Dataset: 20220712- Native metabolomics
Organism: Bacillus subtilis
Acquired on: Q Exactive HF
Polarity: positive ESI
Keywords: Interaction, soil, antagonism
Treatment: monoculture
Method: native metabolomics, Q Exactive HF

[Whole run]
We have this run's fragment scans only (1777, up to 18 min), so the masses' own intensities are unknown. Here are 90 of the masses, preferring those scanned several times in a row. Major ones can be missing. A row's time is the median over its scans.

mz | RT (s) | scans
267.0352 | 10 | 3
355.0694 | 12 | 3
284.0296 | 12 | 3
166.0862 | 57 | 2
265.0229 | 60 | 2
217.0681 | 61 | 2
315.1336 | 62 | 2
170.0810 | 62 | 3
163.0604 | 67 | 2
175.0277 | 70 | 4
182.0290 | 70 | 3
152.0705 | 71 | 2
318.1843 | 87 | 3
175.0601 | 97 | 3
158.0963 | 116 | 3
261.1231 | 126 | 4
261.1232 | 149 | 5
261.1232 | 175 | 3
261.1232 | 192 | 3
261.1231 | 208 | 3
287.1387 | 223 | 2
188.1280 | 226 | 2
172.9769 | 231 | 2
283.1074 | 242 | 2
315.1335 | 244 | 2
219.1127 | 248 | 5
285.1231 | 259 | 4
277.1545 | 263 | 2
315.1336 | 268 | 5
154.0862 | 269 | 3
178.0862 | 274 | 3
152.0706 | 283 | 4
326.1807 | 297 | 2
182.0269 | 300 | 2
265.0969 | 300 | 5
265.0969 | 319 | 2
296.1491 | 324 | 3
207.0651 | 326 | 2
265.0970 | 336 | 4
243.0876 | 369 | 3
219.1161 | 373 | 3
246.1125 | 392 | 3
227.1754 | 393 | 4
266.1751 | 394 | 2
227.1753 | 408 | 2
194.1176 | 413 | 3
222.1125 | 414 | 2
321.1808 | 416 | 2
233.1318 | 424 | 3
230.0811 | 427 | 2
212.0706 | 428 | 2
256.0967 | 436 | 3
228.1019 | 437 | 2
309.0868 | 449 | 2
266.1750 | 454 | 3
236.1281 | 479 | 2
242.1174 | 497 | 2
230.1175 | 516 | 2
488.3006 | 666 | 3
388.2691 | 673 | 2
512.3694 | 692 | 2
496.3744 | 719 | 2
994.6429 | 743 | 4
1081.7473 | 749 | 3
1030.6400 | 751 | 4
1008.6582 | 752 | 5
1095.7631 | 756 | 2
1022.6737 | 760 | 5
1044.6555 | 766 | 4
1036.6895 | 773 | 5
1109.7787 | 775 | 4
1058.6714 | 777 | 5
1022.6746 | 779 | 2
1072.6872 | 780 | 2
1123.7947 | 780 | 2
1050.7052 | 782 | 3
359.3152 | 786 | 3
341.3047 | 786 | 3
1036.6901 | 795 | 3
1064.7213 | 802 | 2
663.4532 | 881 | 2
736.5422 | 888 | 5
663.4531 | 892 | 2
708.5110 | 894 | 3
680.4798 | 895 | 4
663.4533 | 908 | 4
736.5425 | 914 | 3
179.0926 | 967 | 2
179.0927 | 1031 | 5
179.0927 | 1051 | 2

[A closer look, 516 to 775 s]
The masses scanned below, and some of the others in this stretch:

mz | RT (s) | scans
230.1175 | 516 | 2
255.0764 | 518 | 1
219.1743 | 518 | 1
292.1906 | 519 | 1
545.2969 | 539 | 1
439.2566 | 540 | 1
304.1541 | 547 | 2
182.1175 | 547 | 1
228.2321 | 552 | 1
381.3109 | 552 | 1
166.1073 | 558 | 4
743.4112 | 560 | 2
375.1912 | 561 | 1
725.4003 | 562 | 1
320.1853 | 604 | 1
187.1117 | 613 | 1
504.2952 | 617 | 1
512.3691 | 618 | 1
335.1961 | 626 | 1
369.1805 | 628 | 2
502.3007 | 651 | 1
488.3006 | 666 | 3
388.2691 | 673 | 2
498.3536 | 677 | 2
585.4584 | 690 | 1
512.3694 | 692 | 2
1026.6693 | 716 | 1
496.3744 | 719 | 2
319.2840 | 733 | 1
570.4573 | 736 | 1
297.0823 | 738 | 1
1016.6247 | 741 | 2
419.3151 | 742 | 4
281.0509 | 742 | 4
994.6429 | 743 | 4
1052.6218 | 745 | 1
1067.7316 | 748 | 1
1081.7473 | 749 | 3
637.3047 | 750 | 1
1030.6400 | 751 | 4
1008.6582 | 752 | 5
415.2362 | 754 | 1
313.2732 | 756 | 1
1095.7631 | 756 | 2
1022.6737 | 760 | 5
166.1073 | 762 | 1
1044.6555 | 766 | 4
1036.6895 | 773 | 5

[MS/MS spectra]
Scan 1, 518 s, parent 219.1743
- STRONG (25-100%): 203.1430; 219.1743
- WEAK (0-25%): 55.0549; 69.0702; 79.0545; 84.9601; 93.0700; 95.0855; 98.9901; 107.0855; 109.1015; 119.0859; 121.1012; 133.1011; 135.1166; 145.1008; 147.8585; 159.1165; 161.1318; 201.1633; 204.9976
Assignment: The ion is C15H23O+.
Peaks: 55.0549 C4H7+ | 69.0702 C5H9+ | 79.0545 C6H7+ | 93.0700 C7H9+ | 95.0855 C7H11+ | 107.0855 C8H11+ | 109.1015 C8H13+ | 119.0859 C9H11+ | 121.1012 C9H13+ loss of C6H10O | 133.1011 C10H13+ loss of C5H10O | 135.1166 C10H15+ loss of C5H8O | 145.1008 C11H13+ loss of C4H10O | 159.1165 C12H15+ loss of C3H8O | 161.1318 C12H17+ loss of C3H6O | 201.1633 C15H21+ loss of H2O | 203.1430 C14H19O+ loss of CH4 | 219.1743 C15H23O+ (precursor)

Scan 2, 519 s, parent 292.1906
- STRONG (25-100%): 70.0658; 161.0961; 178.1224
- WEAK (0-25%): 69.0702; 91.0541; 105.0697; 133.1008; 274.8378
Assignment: C17H26NO3+; most likely C17H25NO3 as [M+H]+. No structure assigned.
Peaks: 69.0702 C5H9+ | 70.0658 C4H8N+ | 91.0541 C7H7+ | 105.0697 C8H9+ | 133.1008 C10H13+ | 161.0961 C11H13O+ | 178.1224 C11H16NO+

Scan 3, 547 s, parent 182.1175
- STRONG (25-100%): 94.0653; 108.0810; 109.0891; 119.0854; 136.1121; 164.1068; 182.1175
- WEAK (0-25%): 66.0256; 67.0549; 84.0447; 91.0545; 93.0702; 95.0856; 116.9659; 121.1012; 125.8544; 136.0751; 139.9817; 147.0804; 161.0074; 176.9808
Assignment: The ion is C10H16NO2+.
Peaks: 67.0549 C5H7+ | 84.0447 C4H6NO+ loss of C6H10O | 91.0545 C7H7+ loss of C3H9NO2 | 93.0702 C7H9+ loss of C3H7NO2 | 94.0653 C6H8N+ loss of C4H8O2 | 95.0856 C7H11+ loss of C3H5NO2 | 108.0810 C7H10N+ loss of C3H6O2 | 119.0854 C9H11+ loss of CH5NO2 | 121.1012 C9H13+ loss of CH3NO2 | 136.0751 C8H10NO+ loss of C2H6O | 136.1121 C9H14N+ loss of CH2O2 | 147.0804 C10H11O+ loss of H2O + NH3 | 164.1068 C10H14NO+ loss of H2O | 182.1175 C10H16NO2+ (precursor)

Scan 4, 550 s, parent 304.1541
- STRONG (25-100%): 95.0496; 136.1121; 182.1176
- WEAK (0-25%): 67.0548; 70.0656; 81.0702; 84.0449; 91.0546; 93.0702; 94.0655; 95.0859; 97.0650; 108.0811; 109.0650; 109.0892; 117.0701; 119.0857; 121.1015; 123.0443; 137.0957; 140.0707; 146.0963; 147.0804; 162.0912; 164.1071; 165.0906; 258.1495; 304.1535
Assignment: The ion is C17H22NO4+.
Peaks: 84.0449 C4H6NO+ | 94.0655 C6H8N+ | 95.0496 C6H7O+ | 108.0811 C7H10N+ | 119.0857 C9H11+ | 121.1015 C9H13+ | 123.0443 C7H7O2+ | 136.1121 C9H14N+ | 140.0707 C7H10NO2+ | 147.0804 C10H11O+ | 164.1071 C10H14NO+ | 182.1176 C10H16NO2+ | 304.1535 C17H22NO4+ (precursor)

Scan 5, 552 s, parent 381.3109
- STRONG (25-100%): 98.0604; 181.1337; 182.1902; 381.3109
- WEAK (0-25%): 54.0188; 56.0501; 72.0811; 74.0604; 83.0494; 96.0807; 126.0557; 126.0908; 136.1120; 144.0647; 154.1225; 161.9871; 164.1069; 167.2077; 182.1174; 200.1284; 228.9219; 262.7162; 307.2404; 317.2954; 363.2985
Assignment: C22H41N2O3+; most likely C22H40N2O3 as [M+H]+. No structure assigned.
Peaks: 56.0501 C3H6N+ | 72.0811 C4H10N+ | 74.0604 C3H8NO+ | 83.0494 C5H7O+ | 96.0807 C6H10N+ | 98.0604 C5H8NO+ | 136.1120 C9H14N+ | 154.1225 C9H16NO+ | 164.1069 C10H14NO+ | 181.1337 C10H17N2O+ | 182.1174 C10H16NO2+ | 182.1902 C12H24N+ | 200.1284 C10H18NO3+ | 381.3109 C22H41N2O3+ (precursor)
Structure candidates for C22H40N2O3 [M+H]+, most likely first: CC1(C)CC2(CC(C)(C)N1O)OC1(CCCCCCCCCCC1)NC2=O 0.29 | CC1(C)CC2(CC(C)(CO)N1)OC1(CCCCCCCCCCC1)NC2=O (in silico) 0.04 | none of these 0.67

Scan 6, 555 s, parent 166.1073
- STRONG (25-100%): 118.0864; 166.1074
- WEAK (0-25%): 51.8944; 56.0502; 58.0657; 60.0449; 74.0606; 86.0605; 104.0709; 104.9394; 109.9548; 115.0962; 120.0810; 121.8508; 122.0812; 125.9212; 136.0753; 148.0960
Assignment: The ion is C6H16NO4+.
Peaks: 56.0502 C3H6N+ | 58.0657 C3H8N+ | 74.0606 C3H8NO+ loss of C3H8O3 | 118.0864 C5H12NO2+ loss of CH4O2 | 122.0812 C4H12NO3+ loss of C2H4O | 166.1074 C6H16NO4+ (precursor)

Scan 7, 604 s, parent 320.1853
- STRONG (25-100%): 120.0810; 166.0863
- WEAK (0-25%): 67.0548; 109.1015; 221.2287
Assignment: C18H26NO4+; most likely C18H25NO4 as [M+H]+. No structure assigned. Class: Carboxylic acids and derivatives.
Peaks: 67.0548 C5H7+ | 109.1015 C8H13+ | 120.0810 C8H10N+ | 166.0863 C9H12NO2+
Structure candidates for C18H25NO4 [M+H]+, most likely first: CC(=O)CCCCCCC(=O)NC(Cc1ccccc1)C(=O)O (in silico) 0.11 | none of these 0.89

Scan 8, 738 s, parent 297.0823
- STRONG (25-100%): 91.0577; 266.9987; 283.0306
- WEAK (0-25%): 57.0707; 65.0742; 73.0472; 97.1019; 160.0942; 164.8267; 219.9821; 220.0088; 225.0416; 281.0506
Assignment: Likely iron adduct ion: FeC10H25O4S+.

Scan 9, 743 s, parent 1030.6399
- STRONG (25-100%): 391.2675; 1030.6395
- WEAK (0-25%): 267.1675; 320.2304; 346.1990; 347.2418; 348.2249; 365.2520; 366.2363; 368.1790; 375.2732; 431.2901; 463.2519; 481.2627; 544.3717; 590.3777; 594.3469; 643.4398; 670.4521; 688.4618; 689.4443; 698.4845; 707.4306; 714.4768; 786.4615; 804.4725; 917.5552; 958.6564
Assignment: C51H89N7NaO13+; most likely C51H89N7O13 as [M+Na]+. No structure assigned.
Peaks: 347.2418 C17H32N4NaO2+ | 348.2249 C14H30N5O5+ | 375.2732 C19H36N4NaO2+ | 958.6564 C49H89N7NaO10+ loss of C2O3 | 1030.6395 C51H89N7NaO13+ (precursor)
Structure candidates for C51H89N7O13 [M+Na]+, most likely first: CCC(C)C1NC(=O)C(CC(C)C)NC(=O)C(CC(=O)O)NC(=O)C(C(C)C)NC(=O)C(CC(C)C)NC(=O)C(CC(C)C)NC(=O)C(CCC(=O)O)NC(=O)CC(CCCCCCCC(C)C)OC1=O 0.09 | Surfactin A, CC(C)CCCCCCCC1CC(=O)NC(CCC(=O)O)C(=O)NC(CC(C)C)C(=O)NC(CC(C)C)C(=O)NC(C(C)C)C(=O)NC(CC(=O)O)C(=O)NC(CC(C)C)C(=O)NC(CC(C)C)C(=O)O1 0.09 | Gageostatin C, CCC(C)CC(C)CCCC=CC(=O)NC(CCC(=O)O)C(=O)NC(CC(C)C)C(=O)NC(CC(C)C)C(=O)NC(C(=O)NC(CC(=O)O)C(=O)NC(CC(C)C)C(=O)NC(CC(C)C)C(=O)O)C(C)C 0.06 | CCC(C)CCCCCCC1CC(=O)NC(CCC(=O)O)C(=O)NC(CC(C)C)C(=O)NC(CC(C)C)C(=O)NC(C(C)C)C(=O)NC(CC(=O)O)C(=O)NC(CC(C)C)C(=O)NC(C(C)CC)C(=O)O1 0.06 | CCC(C)CCCCCCC1CC(=O)NC(CCC(=O)O)C(=O)NC(CC(C)C)C(=O)NC(CC(C)C)C(=O)NC(C(C)C)C(=O)NC(CC(=O)O)C(=O)NC(CC(C)C)C(=O)NC(CC(C)C)C(=O)O1 0.05 | none of these 0.65

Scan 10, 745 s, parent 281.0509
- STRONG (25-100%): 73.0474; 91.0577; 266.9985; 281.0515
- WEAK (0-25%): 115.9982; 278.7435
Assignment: Reads as siloxane background ion.

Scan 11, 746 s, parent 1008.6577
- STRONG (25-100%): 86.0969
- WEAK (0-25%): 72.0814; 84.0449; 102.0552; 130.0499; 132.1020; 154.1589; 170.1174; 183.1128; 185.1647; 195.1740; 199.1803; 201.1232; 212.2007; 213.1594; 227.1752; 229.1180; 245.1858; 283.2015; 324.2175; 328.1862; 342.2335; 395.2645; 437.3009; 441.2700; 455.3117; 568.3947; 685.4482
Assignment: Elutes with scan 9, and together they fit one molecule, C51H89N7O13, as [M+Na]+ there and [M+H]+ here. So this ion is probably C51H90N7O13+.
Peaks: 72.0814 C4H10N+ | 84.0449 C4H6NO+ | 86.0969 C5H12N+ | 102.0552 C4H8NO2+ | 130.0499 C5H8NO3+ | 132.1020 C6H14NO2+ | 154.1589 C10H20N+ | 170.1174 C9H16NO2+ | 183.1128 C9H15N2O2+ | 185.1647 C10H21N2O+ | 195.1740 C13H23O+ | 199.1803 C11H23N2O+ | 201.1232 C9H17N2O3+ | 212.2007 C13H26NO+ | 227.1752 C12H23N2O2+ | 229.1180 C10H17N2O4+ | 245.1858 C12H25N2O3+ | 324.2175 C18H30NO4+ | 437.3009 C24H41N2O5+ | 441.2700 C20H41O10+ | 455.3117 C24H43N2O6+ | 685.4482 C32H65N2O13+

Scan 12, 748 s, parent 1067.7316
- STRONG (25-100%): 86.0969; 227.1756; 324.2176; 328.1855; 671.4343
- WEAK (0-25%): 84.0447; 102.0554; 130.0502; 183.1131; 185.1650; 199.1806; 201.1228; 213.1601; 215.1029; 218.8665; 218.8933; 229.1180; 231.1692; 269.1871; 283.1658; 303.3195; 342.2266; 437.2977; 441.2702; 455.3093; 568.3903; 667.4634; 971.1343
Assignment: Tentatively CCC(C)CCCCCCCCCC1CC(=O)NC(CC(=O)O)C(=O)NC(CC(C)C)C(=O)NC(CC(C)C)C(=O)NC(C(C)C)C(=O)NC(CCC(=O)O)C(=O)NC(CC(C)C)C(=O)NC(CC(C)C)C(=O)O1 or a related isomer (C54H95N7O13, [M+NH4]+). Class: Peptidomimetics.
Peaks: 84.0447 C4H6NO+ | 86.0969 C5H12N+ | 102.0554 C4H8NO2+ | 130.0502 C5H8NO3+ | 183.1131 C9H15N2O2+ | 185.1650 C10H21N2O+ | 199.1806 C11H23N2O+ | 201.1228 C9H17N2O3+ | 213.1601 C11H21N2O2+ | 215.1029 C9H15N2O4+ | 227.1756 C12H23N2O2+ | 229.1180 C10H17N2O4+ | 269.1871 C14H25N2O3+ | 283.1658 C14H23N2O4+ | 324.2176 C18H30NO4+ | 342.2266 C16H30N4O4+•

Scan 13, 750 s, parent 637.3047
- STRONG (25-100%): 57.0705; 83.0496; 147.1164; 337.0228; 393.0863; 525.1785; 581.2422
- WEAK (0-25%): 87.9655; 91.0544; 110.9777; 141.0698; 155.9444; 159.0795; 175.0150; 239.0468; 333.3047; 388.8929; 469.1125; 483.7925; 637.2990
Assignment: Tentatively CC(C)(C)c1ccc(OP2(=O)OCC3(CO2)COP(=O)(Oc2ccc(C(C)(C)C)cc2C(C)(C)C)OC3)c(C(C)(C)C)c1 (C33H50O8P2, [M+H]+). Class: Organic phosphoric acids and derivatives.
Peaks: 57.0705 C4H9+ | 83.0496 C5H7O+ | 91.0544 C7H7+ | 141.0698 C11H9+ | 147.1164 C11H15+ | 175.0150 C6H8O4P+ | 239.0468 C11H12O4P+ | 393.0863 C15H23O8P2+ | 581.2422 C29H43O8P2+ loss of C4H8 | 637.2990 C33H51O8P2+ (precursor)
Structure candidates for C33H50O8P2 [M+H]+, most likely first: CC(C)(C)c1ccc(OP2(=O)OCC3(CO2)COP(=O)(Oc2ccc(C(C)(C)C)cc2C(C)(C)C)OC3)c(C(C)(C)C)c1 0.65 | none of these 0.35

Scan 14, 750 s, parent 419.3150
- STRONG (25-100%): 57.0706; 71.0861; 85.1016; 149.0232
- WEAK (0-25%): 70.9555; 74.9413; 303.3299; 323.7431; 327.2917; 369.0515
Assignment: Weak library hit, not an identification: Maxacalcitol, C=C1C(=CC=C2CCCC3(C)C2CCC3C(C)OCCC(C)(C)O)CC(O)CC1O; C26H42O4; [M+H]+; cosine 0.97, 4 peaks. Tentative formulas, best first: C26H43O4+ 0.80. Top candidate: [M+H]+ of C26H42O4. Assuming C26H43O4+: fragment formulas: 149.0232 C8H5O3+, 85.1016 C6H13+, 71.0861 C5H11+, 57.0706 C4H9+.

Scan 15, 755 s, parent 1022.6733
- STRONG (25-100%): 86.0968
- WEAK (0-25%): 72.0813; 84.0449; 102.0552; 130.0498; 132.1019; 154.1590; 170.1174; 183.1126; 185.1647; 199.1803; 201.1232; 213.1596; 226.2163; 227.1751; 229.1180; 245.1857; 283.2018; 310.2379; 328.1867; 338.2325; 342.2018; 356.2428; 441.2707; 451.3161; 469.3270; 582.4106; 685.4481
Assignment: C52H92N7O13+; most likely C52H91N7O13 as [M+H]+. No structure assigned. Class: Peptidomimetics.
Peaks: 72.0813 C4H10N+ | 84.0449 C4H6NO+ | 86.0968 C5H12N+ | 102.0552 C4H8NO2+ | 130.0498 C5H8NO3+ | 132.1019 C6H14NO2+ | 154.1590 C10H20N+ | 170.1174 C9H16NO2+ | 183.1126 C9H15N2O2+ | 185.1647 C10H21N2O+ | 199.1803 C11H23N2O+ | 201.1232 C9H17N2O3+ | 226.2163 C14H28NO+ | 227.1751 C12H23N2O2+ | 229.1180 C10H17N2O4+ | 245.1857 C12H25N2O3+ | 283.2018 C15H27N2O3+ | 328.1867 C15H26N3O5+ | 338.2325 C19H32NO4+ | 356.2428 C19H34NO5+ | 469.3270 C25H45N2O6+

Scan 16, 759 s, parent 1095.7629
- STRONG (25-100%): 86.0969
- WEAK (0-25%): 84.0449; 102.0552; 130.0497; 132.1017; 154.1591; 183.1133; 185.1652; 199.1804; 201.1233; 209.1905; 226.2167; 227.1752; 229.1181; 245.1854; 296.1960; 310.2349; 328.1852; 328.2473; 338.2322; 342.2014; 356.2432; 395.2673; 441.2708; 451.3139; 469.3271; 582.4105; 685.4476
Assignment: Ion formula probably C56H103N8O13+.
Peaks: 84.0449 C4H6NO+ | 86.0969 C5H12N+ | 102.0552 C4H8NO2+ | 130.0497 C5H8NO3+ | 132.1017 C6H14NO2+ | 154.1591 C10H20N+ | 183.1133 C9H15N2O2+ | 185.1652 C10H21N2O+ | 199.1804 C11H23N2O+ | 201.1233 C9H17N2O3+ | 209.1905 C14H25O+ | 226.2167 C14H28NO+ | 227.1752 C12H23N2O2+ | 229.1181 C10H17N2O4+ | 338.2322 C19H32NO4+ | 356.2432 C19H34NO5+ | 395.2673 C21H31N8+ | 469.3271 C25H45N2O6+

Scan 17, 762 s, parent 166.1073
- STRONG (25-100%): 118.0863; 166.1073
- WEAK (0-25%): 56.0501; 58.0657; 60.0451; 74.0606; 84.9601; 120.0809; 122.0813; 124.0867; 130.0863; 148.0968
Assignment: The ion is C6H16NO4+. Class: Organonitrogen compounds. A better scan would help confirm this.
Peaks: 56.0501 C3H6N+ | 58.0657 C3H8N+ | 74.0606 C3H8NO+ loss of C3H8O3 | 118.0863 C5H12NO2+ loss of CH4O2 | 122.0813 C4H12NO3+ loss of C2H4O | 166.1073 C6H16NO4+ (precursor)

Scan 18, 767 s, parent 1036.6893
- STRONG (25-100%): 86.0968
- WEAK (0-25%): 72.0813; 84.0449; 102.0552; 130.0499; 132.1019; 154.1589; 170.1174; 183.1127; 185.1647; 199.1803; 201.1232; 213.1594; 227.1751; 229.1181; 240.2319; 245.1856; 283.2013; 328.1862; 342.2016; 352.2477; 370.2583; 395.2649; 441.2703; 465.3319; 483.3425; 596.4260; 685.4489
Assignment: C53H94N7O13+; most likely C53H93N7O13 as [M+H]+. No structure assigned. Class: Peptidomimetics.
Peaks: 72.0813 C4H10N+ | 84.0449 C4H6NO+ | 86.0968 C5H12N+ | 102.0552 C4H8NO2+ | 130.0499 C5H8NO3+ | 132.1019 C6H14NO2+ | 154.1589 C10H20N+ | 170.1174 C9H16NO2+ | 183.1127 C9H15N2O2+ | 185.1647 C10H21N2O+ | 199.1803 C11H23N2O+ | 201.1232 C9H17N2O3+ | 227.1751 C12H23N2O2+ | 229.1181 C10H17N2O4+ | 240.2319 C15H30NO+ | 245.1856 C12H25N2O3+

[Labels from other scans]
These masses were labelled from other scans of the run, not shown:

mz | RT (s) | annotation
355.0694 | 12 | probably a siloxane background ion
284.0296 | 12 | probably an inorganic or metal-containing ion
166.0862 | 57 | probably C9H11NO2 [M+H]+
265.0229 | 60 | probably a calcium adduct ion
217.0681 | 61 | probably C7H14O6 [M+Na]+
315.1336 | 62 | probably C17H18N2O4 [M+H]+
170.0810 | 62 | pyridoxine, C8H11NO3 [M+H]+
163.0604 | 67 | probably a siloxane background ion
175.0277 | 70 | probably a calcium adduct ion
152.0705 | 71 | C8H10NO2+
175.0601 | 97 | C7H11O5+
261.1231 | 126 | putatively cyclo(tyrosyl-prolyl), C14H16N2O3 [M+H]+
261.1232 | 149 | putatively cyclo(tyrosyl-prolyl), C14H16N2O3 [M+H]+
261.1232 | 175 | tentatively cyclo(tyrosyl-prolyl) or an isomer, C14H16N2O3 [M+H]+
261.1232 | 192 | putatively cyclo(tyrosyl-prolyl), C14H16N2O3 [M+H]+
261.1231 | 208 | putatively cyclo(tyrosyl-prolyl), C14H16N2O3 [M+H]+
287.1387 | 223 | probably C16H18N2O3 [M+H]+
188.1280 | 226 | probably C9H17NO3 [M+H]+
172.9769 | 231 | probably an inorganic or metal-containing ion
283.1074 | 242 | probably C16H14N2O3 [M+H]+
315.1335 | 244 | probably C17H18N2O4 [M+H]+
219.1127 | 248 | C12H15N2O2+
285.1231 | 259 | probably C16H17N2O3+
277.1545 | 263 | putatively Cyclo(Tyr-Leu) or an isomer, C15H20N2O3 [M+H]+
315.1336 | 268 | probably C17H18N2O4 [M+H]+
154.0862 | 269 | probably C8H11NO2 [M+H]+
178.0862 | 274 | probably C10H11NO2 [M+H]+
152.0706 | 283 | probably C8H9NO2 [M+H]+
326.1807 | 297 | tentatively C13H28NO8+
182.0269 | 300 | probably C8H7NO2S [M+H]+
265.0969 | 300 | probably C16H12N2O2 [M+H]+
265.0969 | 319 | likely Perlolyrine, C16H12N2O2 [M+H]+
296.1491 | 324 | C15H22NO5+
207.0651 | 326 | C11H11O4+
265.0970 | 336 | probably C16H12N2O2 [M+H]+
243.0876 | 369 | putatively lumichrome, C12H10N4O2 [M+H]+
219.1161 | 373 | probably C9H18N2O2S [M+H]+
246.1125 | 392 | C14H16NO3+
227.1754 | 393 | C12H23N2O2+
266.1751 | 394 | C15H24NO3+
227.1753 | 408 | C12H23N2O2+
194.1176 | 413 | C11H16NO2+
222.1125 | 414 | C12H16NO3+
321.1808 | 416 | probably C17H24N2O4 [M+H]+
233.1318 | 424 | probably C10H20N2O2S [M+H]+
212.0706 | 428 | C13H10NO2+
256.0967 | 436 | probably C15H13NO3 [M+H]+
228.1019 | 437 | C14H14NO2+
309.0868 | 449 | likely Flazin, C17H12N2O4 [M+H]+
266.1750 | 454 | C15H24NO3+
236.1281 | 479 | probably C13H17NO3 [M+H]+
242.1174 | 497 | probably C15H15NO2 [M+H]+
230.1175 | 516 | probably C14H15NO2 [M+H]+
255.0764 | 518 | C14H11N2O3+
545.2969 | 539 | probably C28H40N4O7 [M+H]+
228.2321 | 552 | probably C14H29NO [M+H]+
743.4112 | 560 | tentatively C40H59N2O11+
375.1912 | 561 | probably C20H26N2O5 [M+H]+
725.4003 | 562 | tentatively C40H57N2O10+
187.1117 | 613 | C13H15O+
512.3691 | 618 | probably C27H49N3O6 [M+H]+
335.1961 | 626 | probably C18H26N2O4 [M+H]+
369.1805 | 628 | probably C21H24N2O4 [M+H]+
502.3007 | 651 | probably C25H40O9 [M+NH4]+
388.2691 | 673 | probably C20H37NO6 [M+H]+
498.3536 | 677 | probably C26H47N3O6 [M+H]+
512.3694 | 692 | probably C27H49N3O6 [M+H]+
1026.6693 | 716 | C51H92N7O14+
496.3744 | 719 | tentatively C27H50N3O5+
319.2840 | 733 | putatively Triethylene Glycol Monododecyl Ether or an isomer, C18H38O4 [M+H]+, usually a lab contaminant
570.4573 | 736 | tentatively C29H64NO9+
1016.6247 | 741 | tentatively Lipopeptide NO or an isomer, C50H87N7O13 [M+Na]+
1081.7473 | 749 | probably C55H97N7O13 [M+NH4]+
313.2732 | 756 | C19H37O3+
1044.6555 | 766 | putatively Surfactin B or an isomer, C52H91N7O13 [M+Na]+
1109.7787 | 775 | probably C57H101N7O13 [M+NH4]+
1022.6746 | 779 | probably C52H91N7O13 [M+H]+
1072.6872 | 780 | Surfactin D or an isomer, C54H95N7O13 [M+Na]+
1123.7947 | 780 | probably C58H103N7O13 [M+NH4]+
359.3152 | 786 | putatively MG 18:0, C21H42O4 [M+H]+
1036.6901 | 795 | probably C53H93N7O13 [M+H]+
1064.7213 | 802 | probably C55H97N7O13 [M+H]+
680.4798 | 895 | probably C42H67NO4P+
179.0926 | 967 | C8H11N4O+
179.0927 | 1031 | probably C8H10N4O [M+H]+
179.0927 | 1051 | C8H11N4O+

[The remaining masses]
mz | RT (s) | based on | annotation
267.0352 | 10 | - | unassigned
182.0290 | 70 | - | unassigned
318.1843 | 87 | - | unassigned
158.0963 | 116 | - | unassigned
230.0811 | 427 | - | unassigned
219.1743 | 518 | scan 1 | C15H23O+
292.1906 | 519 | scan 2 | probably C17H25NO3 [M+H]+
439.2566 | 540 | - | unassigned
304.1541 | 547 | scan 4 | C17H22NO4+
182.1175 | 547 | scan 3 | C10H16NO2+
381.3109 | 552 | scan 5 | probably C22H40N2O3 [M+H]+
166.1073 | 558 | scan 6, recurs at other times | C6H16NO4+ (perhaps background, or a peak's tail)
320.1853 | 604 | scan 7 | probably C18H25NO4 [M+H]+
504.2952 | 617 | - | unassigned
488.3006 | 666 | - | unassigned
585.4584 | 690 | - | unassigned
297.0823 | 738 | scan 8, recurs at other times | probably an iron adduct ion (perhaps background, or a peak's tail)
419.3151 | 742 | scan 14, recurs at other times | unassigned (perhaps background, or a peak's tail)
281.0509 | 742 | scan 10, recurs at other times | probably a siloxane background ion (perhaps background, or a peak's tail)
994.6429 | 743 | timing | probably [M+H]+ of the molecule that gives 1016.6247 (tentatively Lipopeptide NO or an isomer)
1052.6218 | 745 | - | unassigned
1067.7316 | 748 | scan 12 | tentatively CCC(C)CCCCCCCCCC1CC(=O)NC(CC(=O)O)C(=O)NC(CC(C)C)C(=O)NC(CC(C)C)C(=O)NC(C(C)C)C(=O)NC(CCC(=O)O)C(=O)NC(CC(C)C)C(=O)NC(CC(C)C)C(=O)O1 or an isomer, C54H95N7O13 [M+NH4]+
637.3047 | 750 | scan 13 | tentatively CC(C)(C)c1ccc(OP2(=O)OCC3(CO2)COP(=O)(Oc2ccc(C(C)(C)C)cc2C(C)(C)C)OC3)c(C(C)(C)C)c1, C33H50O8P2 [M+H]+, usually a lab contaminant
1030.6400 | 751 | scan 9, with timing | probably [M+Na]+ of the molecule that gives 1008.6582 (C51H89N7O13)
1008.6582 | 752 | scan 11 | probably C51H89N7O13 [M+H]+
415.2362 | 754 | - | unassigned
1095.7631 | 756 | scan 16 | tentatively C56H103N8O13+
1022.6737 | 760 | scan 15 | probably C52H91N7O13 [M+H]+
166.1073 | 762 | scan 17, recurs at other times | probably C6H16NO4+ (perhaps background, or a peak's tail)
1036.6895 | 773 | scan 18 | probably C53H93N7O13 [M+H]+
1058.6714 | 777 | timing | probably [M+Na]+ of the molecule that gives 1036.6895 (C53H93N7O13)
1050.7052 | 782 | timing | probably [M+H]+ of the molecule that gives 1072.6872 (Surfactin D or an isomer)
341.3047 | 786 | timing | probably [M+H-H2O]+ of the molecule that gives 359.3152 (putatively MG 18:0)
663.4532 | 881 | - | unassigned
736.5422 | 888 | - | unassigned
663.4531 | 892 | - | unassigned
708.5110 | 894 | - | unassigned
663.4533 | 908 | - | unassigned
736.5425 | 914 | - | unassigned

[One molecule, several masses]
- At 741 s, 2 masses probably come from one molecule, tentatively Lipopeptide NO or an isomer (C50H87N7O13): 1016.6247 [M+Na]+ and 994.6429 [M+H]+.
- At 752 s, 2 masses probably come from one molecule, C51H89N7O13: 1008.6582 [M+H]+ and 1030.6400 [M+Na]+.
- At 773 s, 2 masses probably come from one molecule, C53H93N7O13: 1036.6895 [M+H]+ and 1058.6714 [M+Na]+.
- At 780 s, 2 masses probably come from one molecule, Surfactin D or an isomer (C54H95N7O13): 1072.6872 [M+Na]+ and 1050.7052 [M+H]+.
- At 786 s, 2 masses probably come from one molecule, putatively MG 18:0 (C21H42O4): 359.3152 [M+H]+ and 341.3047 [M+H-H2O]+.